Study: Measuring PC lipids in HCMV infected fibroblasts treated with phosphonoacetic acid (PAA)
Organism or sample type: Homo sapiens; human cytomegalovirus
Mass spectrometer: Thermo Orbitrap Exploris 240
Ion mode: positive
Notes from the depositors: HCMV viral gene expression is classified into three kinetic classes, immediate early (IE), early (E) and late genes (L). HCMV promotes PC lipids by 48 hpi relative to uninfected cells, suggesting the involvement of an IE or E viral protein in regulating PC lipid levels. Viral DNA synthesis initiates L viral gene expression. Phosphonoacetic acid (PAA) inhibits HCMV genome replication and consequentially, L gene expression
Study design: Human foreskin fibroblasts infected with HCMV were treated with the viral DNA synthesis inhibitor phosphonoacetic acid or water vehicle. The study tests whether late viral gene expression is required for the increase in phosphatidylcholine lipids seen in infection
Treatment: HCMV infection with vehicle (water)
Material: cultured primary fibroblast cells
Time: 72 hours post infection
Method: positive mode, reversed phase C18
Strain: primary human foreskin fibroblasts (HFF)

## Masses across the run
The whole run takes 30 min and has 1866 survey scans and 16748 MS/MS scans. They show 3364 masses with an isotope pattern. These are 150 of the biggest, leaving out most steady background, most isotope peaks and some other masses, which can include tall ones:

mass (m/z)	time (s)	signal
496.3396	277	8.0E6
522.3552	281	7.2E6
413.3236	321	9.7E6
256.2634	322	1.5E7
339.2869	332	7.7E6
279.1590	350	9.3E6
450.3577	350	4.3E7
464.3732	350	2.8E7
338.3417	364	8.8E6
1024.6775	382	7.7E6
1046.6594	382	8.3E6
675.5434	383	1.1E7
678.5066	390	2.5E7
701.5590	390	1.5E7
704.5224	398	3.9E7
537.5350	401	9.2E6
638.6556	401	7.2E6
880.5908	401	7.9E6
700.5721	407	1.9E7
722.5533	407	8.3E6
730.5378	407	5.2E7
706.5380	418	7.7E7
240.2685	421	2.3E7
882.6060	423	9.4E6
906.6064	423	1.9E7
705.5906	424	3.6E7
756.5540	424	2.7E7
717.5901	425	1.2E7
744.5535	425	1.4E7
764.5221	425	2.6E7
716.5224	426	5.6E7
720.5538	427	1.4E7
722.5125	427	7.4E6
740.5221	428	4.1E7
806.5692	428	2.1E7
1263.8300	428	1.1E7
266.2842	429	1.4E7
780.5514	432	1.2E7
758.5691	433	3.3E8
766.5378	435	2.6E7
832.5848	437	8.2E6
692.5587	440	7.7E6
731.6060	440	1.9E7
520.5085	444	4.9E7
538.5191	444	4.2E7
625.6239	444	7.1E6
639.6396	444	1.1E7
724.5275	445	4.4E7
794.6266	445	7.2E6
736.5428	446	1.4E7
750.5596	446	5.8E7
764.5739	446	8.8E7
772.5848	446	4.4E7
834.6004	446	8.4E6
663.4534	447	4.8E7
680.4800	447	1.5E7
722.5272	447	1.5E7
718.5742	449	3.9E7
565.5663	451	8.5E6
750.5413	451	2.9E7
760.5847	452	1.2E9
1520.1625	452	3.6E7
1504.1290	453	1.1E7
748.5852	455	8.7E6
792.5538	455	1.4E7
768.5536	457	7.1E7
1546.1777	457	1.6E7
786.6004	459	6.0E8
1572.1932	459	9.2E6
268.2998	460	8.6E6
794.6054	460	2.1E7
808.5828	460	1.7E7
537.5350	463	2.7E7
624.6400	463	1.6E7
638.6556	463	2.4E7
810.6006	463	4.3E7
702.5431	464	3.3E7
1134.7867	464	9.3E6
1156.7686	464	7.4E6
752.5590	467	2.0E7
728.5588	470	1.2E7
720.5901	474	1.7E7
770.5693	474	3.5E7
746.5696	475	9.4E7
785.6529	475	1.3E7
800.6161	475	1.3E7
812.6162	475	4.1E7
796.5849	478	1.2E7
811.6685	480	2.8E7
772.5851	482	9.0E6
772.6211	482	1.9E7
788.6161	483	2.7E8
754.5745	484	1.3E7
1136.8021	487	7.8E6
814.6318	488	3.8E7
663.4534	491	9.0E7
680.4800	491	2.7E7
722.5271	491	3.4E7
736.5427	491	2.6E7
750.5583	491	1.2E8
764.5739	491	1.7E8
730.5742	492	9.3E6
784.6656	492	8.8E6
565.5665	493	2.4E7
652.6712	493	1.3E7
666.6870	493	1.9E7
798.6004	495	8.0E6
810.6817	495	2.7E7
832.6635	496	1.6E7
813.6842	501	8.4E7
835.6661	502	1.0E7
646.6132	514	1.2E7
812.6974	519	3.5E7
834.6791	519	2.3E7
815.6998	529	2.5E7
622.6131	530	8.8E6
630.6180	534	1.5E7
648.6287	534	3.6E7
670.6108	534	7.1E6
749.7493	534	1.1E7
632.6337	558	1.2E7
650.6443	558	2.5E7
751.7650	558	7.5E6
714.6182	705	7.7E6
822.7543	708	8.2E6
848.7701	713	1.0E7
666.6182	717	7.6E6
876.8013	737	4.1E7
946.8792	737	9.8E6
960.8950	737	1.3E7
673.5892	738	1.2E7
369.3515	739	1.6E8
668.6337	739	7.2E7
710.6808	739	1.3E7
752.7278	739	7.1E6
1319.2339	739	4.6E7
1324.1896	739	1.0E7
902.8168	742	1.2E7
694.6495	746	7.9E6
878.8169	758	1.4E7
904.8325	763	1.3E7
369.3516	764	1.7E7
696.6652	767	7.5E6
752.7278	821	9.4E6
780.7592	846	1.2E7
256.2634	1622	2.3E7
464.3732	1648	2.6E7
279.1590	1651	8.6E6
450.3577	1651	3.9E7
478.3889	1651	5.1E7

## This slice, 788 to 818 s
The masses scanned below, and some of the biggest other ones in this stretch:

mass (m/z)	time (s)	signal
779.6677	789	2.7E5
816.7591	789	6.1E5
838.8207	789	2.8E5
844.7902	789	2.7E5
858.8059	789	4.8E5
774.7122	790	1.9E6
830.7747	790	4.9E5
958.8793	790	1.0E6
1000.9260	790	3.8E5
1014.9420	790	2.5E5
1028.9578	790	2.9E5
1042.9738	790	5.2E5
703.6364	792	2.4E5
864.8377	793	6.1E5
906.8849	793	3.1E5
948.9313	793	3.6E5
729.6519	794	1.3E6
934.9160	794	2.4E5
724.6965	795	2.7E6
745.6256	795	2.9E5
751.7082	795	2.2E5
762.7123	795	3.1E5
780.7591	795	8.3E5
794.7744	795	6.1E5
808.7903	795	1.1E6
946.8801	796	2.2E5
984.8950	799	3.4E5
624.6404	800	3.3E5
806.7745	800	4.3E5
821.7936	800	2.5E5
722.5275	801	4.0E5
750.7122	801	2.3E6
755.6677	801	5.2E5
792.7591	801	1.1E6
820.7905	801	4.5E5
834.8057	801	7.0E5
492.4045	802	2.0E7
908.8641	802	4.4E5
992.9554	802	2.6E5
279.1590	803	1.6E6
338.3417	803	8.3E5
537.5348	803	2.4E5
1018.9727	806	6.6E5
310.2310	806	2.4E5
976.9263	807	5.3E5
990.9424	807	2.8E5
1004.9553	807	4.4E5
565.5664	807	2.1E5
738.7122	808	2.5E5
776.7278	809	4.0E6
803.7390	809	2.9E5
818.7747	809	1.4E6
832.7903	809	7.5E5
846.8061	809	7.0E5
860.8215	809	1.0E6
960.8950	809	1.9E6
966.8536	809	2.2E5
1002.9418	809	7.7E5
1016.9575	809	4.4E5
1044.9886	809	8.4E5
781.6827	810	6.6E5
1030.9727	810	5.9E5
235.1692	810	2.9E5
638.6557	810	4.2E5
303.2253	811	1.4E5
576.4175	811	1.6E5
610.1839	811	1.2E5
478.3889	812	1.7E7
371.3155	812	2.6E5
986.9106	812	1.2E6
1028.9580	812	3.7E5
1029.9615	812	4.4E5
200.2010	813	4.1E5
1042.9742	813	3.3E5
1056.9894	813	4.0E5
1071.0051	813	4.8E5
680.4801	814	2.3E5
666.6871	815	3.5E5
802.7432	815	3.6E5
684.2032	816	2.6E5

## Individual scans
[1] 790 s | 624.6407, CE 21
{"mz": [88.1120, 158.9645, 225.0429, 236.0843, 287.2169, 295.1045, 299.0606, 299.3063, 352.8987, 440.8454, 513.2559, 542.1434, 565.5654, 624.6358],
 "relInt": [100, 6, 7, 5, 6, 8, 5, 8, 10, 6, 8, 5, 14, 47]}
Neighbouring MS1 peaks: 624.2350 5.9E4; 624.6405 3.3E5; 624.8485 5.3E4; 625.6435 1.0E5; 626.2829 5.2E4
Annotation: Candidate ion formulas, none certain: C39H82N3O2+, score 0.12.

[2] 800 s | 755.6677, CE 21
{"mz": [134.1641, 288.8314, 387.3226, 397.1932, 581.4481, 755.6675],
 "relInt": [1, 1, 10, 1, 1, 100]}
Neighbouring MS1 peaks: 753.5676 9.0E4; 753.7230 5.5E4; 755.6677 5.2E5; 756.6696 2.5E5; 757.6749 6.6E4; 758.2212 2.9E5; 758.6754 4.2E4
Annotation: A weak lead: CE 24:2, C51H88O2, [M+Na]+. Another ion of the same compound would help confirm this. Confidence 0.73.
Annotated peaks: m/z 387.3226 C24H44NaO2+; m/z 755.6675 precursor

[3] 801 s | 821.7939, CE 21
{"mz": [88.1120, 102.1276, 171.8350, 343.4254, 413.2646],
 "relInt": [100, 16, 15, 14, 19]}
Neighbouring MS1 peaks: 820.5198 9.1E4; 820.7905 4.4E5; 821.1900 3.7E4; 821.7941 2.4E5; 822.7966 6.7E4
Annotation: Not annotated.

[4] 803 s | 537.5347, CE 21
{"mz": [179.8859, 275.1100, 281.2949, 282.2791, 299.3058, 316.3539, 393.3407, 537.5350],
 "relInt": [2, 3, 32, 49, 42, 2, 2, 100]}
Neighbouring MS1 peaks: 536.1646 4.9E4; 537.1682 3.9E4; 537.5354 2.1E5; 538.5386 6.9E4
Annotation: Likely N-[2-(hexadecanoylamino)ethyl]hexadecanamide, CCCCCCCCCCCCCCCC(=O)NCCNC(=O)CCCCCCCCCCCCCCC or a close isomer (C34H68N2O2, [M+H]+). Confidence 0.72. Likely class: Fatty Acyls.
Annotated peaks: m/z 281.2949 C18H37N2+; m/z 282.2791 C18H36NO+; m/z 299.3058 C18H39N2O+; m/z 537.5350 precursor

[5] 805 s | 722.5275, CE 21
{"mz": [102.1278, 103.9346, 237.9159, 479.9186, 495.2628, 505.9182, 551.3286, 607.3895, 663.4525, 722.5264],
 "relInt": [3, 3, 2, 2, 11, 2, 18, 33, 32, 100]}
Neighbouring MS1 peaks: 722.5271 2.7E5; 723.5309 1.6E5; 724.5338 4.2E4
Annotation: Losses from the precursor: C3H9N to 663.4525. Candidate ion formulas, none certain: C45H73NO4P+, score 0.22.

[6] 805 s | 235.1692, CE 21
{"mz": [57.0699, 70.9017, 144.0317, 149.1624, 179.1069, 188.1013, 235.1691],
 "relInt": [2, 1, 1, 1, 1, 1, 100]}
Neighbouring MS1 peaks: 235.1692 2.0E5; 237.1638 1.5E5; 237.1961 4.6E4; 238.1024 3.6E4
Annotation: [M+H]+ of C15H22O2; a weak lead is 3,5-Ditert-butyl-4-hydroxybenzaldehyde, CC(C)(C)c1cc(C=O)cc(C(C)(C)C)c1O or something close to it.

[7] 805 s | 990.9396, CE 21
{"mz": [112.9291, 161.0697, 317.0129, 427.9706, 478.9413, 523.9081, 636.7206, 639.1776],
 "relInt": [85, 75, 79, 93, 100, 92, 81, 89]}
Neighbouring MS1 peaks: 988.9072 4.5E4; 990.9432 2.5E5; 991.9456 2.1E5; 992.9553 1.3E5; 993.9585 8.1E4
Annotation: Ion formula probably C63H124NO6+. A better scan would help confirm this. Much of the strong signal is not assigned to this ion.

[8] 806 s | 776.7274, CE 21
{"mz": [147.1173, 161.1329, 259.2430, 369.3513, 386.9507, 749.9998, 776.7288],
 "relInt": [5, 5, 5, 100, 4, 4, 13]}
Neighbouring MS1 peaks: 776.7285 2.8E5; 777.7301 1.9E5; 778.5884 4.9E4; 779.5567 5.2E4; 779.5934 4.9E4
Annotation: A weak lead: CE 26:3, C53H90O2, [M+NH4]+. Confidence 0.71.
Annotated peaks: m/z 147.1173 C11H15+; m/z 161.1329 C12H17+; m/z 369.3513 C27H45+; m/z 776.7288 precursor

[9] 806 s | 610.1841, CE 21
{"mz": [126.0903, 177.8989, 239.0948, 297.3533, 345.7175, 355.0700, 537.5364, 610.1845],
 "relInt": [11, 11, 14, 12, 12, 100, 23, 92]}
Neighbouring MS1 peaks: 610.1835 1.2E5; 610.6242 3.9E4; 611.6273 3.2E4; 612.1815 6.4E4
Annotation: Likely siloxane background ion. A better scan would help confirm this. Confidence 0.93.

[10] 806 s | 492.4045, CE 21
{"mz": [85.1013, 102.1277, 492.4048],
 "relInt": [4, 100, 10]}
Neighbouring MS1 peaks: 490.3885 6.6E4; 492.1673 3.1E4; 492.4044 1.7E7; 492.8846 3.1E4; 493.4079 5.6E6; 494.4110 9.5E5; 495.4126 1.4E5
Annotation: Ion formula probably C30H54NO4+. A better scan would help confirm this. Confidence 0.80.
Annotated peaks: m/z 85.1013 C6H13+; m/z 492.4048 precursor

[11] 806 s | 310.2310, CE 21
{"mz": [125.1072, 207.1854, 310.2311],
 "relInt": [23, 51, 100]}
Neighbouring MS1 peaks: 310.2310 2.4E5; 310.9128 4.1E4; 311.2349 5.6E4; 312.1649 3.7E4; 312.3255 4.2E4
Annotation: [M+H]+ of C17H31N3S; best candidate, uncertain: N,N'-dicyclohexylthiomorpholine-4-carboximidamide, C1CCC(N=C(NC2CCCCC2)N2CCSCC2)CC1. Confidence 0.57.
Chance of each structure for C17H31N3S [M+H]+: N,N'-dicyclohexylthiomorpholine-4-carboximidamide, C1CCC(N=C(NC2CCCCC2)N2CCSCC2)CC1, p=0.57; not listed, p=0.43
Annotated peaks: m/z 125.1072 C7H13N2+; m/z 207.1854 C13H23N2+; m/z 310.2311 precursor

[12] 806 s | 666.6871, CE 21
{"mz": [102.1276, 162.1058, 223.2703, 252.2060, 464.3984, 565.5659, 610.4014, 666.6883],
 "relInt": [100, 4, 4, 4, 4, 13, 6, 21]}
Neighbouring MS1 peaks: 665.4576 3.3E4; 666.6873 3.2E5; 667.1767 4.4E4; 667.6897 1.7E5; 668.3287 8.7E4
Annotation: Candidate ion formulas, none certain: C42H88N3O2+, score 0.19.

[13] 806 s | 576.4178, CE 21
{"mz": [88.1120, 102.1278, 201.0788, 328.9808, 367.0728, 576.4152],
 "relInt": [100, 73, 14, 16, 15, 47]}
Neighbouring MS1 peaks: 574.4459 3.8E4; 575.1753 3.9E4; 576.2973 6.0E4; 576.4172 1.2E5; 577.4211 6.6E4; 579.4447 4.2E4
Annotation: Candidate ion formulas, none certain: C34H59NO4P+, score 0.19.

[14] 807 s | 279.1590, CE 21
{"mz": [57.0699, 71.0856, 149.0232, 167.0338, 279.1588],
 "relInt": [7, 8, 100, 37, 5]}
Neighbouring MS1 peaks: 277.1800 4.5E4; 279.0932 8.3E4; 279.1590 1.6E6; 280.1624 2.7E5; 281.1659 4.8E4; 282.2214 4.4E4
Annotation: [M+H]+ of C16H22O4; best candidate, uncertain: MEHP, CCCCC(CC)COC(=O)c1ccccc1C(=O)O. Confidence 0.67.
Chance of each structure for C16H22O4 [M+H]+: MEHP, CCCCC(CC)COC(=O)c1ccccc1C(=O)O, p=0.67; Octyl hydrogen phthalate, CCCCCCCCOC(=O)c1ccccc1C(=O)O, p=0.04; not listed, p=0.29
Annotated peaks: m/z 57.0699 C4H9+; m/z 71.0856 C5H11+; m/z 149.0232 C8H5O3+; m/z 167.0338 C8H7O4+; m/z 279.1588 precursor

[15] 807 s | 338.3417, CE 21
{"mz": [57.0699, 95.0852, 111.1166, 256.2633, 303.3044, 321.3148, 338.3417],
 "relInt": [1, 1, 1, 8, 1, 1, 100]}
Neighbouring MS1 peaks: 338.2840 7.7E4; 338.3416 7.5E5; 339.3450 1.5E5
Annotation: Likely formula C22H43NO ([M+H]+, ion C22H44NO+). Confidence 0.74.
Chance of each structure for C22H43NO [M+H]+: N-cyclohexylhexadecanamide, CCCCCCCCCCCCCCCC(=O)NC1CCCCC1, p=0.11; not listed, p=0.89
Annotated peaks: m/z 57.0699 C4H9+; m/z 95.0852 C7H11+; m/z 111.1166 C8H15+; m/z 256.2633 C16H34NO+ (loss of C6H10); m/z 303.3044 C22H39+ (loss of H2O + NH3); m/z 321.3148 C22H41O+ (loss of NH3); m/z 338.3417 precursor

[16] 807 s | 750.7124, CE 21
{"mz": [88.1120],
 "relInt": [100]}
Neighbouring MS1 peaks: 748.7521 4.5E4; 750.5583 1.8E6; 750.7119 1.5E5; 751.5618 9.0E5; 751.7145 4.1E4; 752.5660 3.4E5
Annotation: Appears at about the same time as scan 2, and together they fit one molecule, C51H88O2, as [M+Na]+ there and [M+NH4]+ here. The ion is then C51H92NO2+.

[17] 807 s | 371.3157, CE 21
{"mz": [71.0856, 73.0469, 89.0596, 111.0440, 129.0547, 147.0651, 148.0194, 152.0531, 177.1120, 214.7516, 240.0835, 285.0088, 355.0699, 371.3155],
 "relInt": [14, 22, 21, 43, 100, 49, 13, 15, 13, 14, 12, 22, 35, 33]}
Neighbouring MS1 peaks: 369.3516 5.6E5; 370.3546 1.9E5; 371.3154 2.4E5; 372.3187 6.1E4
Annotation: [M+H]+ of C22H42O4, probably Di(2-ethylhexyl) adipate, CCCCC(CC)COC(=O)CCCCC(=O)OCC(CC)CCCC. Confidence 0.86. Likely class: Fatty Acyls.
Chance of each structure for C22H42O4 [M+H]+: Di(2-ethylhexyl) adipate, CCCCC(CC)COC(=O)CCCCC(=O)OCC(CC)CCCC, p=0.86; Dioctyl adipate, CCCCCCCCOC(=O)CCCCC(=O)OCCCCCCCC, p=0.03; not listed, p=0.11
Annotated peaks: m/z 71.0856 C5H11+; m/z 111.0440 C6H7O2+; m/z 129.0547 C6H9O3+; m/z 147.0651 C6H11O4+; m/z 371.3155 precursor

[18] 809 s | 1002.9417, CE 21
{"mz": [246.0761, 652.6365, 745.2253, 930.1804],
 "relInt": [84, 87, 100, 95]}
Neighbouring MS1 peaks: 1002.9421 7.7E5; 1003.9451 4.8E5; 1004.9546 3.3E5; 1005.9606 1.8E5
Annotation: Ion formula probably C64H124NO6+. A better scan would help confirm this. Much of the strong signal is not assigned to this ion.

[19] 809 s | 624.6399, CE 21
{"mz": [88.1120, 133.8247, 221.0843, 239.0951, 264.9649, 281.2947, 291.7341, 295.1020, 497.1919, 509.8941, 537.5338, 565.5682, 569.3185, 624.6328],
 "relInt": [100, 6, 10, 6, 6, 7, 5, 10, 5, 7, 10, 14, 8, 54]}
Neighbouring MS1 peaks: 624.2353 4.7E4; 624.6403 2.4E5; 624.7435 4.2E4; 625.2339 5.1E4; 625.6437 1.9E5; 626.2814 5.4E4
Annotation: Candidate ion formulas, none certain: C39H82N3O2+, score 0.11.

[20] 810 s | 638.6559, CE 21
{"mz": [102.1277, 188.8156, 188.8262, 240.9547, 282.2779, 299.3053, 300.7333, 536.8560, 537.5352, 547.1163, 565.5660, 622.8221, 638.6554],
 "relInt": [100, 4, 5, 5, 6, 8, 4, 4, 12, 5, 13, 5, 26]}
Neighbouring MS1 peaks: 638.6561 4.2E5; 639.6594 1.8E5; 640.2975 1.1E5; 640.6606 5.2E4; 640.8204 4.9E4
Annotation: Candidate ion formulas, none certain: C40H84N3O2+, score 0.25.

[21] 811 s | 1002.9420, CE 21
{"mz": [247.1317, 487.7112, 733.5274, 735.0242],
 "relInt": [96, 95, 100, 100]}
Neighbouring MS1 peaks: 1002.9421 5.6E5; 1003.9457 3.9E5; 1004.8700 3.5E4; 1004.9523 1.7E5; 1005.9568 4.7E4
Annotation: Ion formula probably C64H124NO6+. Much of the strong signal is not assigned to this ion.

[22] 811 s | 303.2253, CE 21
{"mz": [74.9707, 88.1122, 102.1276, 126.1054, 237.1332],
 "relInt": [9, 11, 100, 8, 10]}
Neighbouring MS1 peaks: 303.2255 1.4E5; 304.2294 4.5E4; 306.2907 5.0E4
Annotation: No confident match or formula.

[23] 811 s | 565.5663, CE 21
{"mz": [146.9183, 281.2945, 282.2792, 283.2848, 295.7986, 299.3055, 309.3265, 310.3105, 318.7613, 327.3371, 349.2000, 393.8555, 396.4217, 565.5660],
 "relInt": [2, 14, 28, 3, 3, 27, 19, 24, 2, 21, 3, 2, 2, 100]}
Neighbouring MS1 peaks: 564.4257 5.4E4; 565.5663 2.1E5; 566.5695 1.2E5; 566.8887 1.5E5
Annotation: Likely N-[2-(hexadecanoylamino)ethyl]octadecanamide, CCCCCCCCCCCCCCCCCC(=O)NCCNC(=O)CCCCCCCCCCCCCCC or a close isomer (C36H72N2O2, [M+H]+). Confidence 0.72.
Annotated peaks: m/z 281.2945 C18H37N2+; m/z 282.2792 C18H36NO+; m/z 299.3055 C18H39N2O+; m/z 309.3265 C20H41N2+; m/z 310.3105 C20H40NO+; m/z 327.3371 C20H43N2O+; m/z 565.5660 precursor

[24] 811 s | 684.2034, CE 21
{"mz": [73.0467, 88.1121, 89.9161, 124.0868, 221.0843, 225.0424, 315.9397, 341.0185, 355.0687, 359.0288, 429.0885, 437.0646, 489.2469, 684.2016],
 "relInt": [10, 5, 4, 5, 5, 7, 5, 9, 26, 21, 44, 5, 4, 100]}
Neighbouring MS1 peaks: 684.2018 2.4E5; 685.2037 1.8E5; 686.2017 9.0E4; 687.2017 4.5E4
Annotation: Likely siloxane background ion. Confidence 0.95.

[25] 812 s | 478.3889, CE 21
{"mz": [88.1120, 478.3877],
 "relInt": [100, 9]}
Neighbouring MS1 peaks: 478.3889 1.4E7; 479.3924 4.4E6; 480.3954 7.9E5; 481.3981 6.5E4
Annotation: Ion formula probably C29H52NO4+. Confidence 0.87. Likely class: Steroids and steroid derivatives.
Annotated peaks: m/z 88.1120 C5H14N+; m/z 478.3877 precursor

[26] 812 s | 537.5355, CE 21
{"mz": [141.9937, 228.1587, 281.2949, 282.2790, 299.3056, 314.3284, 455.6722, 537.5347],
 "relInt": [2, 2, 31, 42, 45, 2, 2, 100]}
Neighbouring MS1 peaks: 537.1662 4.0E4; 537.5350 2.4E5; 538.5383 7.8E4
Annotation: Likely N-[2-(hexadecanoylamino)ethyl]hexadecanamide, CCCCCCCCCCCCCCCC(=O)NCCNC(=O)CCCCCCCCCCCCCCC or a close isomer (C34H68N2O2, [M+H]+). Confidence 0.71. Likely class: Fatty Acyls.
Annotated peaks: m/z 281.2949 C18H37N2+; m/z 282.2790 C18H36NO+; m/z 299.3056 C18H39N2O+; m/z 537.5347 precursor

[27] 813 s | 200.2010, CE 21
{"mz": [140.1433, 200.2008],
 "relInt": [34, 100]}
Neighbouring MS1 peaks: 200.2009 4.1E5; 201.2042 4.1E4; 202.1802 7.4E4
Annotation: Likely formula C12H25NO ([M+H]+, ion C12H26NO+). Confidence 0.76.
Annotated peaks: m/z 140.1433 C9H18N+ (loss of C3H8O); m/z 200.2008 precursor

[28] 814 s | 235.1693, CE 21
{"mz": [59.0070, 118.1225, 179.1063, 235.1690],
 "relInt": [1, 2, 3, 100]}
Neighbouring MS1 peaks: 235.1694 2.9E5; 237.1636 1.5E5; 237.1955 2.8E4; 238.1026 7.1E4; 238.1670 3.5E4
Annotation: Ion formula probably C15H23O2+.

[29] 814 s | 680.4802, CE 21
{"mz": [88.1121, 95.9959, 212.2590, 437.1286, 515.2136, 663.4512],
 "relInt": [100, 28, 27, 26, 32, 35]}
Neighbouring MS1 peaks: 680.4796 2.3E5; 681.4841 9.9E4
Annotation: Ion formula C42H67NO4P+; adduct and structure open. Another ion of the same compound would help confirm this.

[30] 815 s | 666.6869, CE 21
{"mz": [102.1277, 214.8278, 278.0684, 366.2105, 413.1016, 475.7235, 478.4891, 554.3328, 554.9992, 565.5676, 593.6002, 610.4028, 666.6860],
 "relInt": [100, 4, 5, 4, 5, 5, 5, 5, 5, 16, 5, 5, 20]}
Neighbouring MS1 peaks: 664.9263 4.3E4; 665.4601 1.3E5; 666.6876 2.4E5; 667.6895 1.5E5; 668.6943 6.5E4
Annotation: Candidate ion formulas, none certain: C42H88N3O2+, score 0.12.

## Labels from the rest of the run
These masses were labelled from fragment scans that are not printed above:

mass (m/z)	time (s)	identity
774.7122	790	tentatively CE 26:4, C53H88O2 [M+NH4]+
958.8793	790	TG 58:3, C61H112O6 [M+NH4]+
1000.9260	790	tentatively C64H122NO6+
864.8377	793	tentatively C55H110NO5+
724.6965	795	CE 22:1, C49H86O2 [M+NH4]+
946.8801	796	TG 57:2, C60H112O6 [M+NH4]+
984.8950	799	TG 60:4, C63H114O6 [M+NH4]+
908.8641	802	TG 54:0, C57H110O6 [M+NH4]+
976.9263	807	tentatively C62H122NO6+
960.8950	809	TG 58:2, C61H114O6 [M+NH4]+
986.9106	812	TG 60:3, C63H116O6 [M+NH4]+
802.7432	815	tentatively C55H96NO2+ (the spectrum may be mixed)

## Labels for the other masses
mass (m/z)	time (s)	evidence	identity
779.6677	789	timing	probably [M+Na]+ of the molecule that gives 774.7122 (tentatively CE 26:4)
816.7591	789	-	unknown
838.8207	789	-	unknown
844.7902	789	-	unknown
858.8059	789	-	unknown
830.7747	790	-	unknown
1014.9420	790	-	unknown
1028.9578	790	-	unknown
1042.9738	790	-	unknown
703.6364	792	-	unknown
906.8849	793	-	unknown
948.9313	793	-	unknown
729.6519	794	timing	probably [M+Na]+ of the molecule that gives 724.6965 (CE 22:1)
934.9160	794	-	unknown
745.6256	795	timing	probably [M+K]+ of the molecule that gives 724.6965 (CE 22:1)
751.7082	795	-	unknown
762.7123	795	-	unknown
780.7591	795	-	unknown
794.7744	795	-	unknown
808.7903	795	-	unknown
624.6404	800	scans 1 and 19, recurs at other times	unknown (perhaps background, or a peak's tail)
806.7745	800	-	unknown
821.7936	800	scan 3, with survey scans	probably an isotope peak of 820.7905
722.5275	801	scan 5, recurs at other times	unknown (perhaps background, or a peak's tail)
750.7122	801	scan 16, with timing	probably [M+NH4]+ of the molecule that gives 755.6677 (tentatively CE 24:2)
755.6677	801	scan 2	tentatively CE 24:2, C51H88O2 [M+Na]+
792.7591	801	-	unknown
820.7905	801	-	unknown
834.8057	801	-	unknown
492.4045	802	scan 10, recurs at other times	tentatively C30H54NO4+ (perhaps background, or a peak's tail)
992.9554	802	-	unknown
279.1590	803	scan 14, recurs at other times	tentatively MEHP, C16H22O4 [M+H]+, usually a lab contaminant (perhaps background, or a peak's tail)
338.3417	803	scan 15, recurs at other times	probably C22H43NO [M+H]+ (perhaps background, or a peak's tail)
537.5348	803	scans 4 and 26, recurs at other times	likely N-[2-(hexadecanoylamino)ethyl]hexadecanamide or an isomer, C34H68N2O2 [M+H]+, usually a lab contaminant (perhaps background, or a peak's tail)
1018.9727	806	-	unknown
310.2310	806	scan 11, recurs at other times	tentatively N,N'-dicyclohexylthiomorpholine-4-carboximidamide, C17H31N3S [M+H]+ (perhaps background, or a peak's tail)
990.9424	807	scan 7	tentatively C63H124NO6+ (the spectrum may be mixed)
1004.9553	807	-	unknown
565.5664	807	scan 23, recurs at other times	likely N-[2-(hexadecanoylamino)ethyl]octadecanamide or an isomer, C36H72N2O2 [M+H]+, usually a lab contaminant (perhaps background, or a peak's tail)
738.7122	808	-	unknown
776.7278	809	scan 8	tentatively CE 26:3, C53H90O2 [M+NH4]+
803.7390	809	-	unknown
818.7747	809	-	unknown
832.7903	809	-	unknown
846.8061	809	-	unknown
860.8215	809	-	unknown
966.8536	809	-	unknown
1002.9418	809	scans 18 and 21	tentatively C64H124NO6+ (the spectrum may be mixed)
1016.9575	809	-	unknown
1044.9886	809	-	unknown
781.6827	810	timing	probably [M+Na]+ of the molecule that gives 776.7278 (tentatively CE 26:3)
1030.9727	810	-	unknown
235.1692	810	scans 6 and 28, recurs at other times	tentatively 3,5-Ditert-butyl-4-hydroxybenzaldehyde or an isomer, C15H22O2 [M+H]+, usually a lab contaminant (perhaps background, or a peak's tail)
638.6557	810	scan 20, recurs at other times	unknown (perhaps background, or a peak's tail)
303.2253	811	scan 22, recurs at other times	unknown (perhaps background, or a peak's tail)
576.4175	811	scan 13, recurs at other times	unknown (perhaps background, or a peak's tail)
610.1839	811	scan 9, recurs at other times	probably a siloxane background ion (perhaps background, or a peak's tail)
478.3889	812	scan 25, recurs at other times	tentatively C29H52NO4+ (perhaps background, or a peak's tail)
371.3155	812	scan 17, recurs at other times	likely Di(2-ethylhexyl) adipate, C22H42O4 [M+H]+, usually a lab contaminant (perhaps background, or a peak's tail)
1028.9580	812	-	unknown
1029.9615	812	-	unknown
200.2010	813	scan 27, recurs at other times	probably C12H25NO [M+H]+ (perhaps background, or a peak's tail)
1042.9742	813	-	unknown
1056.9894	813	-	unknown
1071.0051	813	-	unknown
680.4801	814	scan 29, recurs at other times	probably C42H67NO4P+ (perhaps background, or a peak's tail)
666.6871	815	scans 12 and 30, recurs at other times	unknown (perhaps background, or a peak's tail)
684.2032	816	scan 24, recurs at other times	probably a siloxane background ion (perhaps background, or a peak's tail)

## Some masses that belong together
- At 790 s, 2 masses probably come from one molecule, tentatively CE 26:4 (C53H88O2): 774.7122 [M+NH4]+ and 779.6677 [M+Na]+.
- At 795 s, 3 masses probably come from one molecule, CE 22:1 (C49H86O2): 724.6965 [M+NH4]+, 729.6519 [M+Na]+ and 745.6256 [M+K]+.
- At 801 s, 2 masses probably come from one molecule, tentatively CE 24:2 (C51H88O2): 755.6677 [M+Na]+ and 750.7122 [M+NH4]+.
- At 809 s, 2 masses probably come from one molecule, tentatively CE 26:3 (C53H90O2): 776.7278 [M+NH4]+ and 781.6827 [M+Na]+.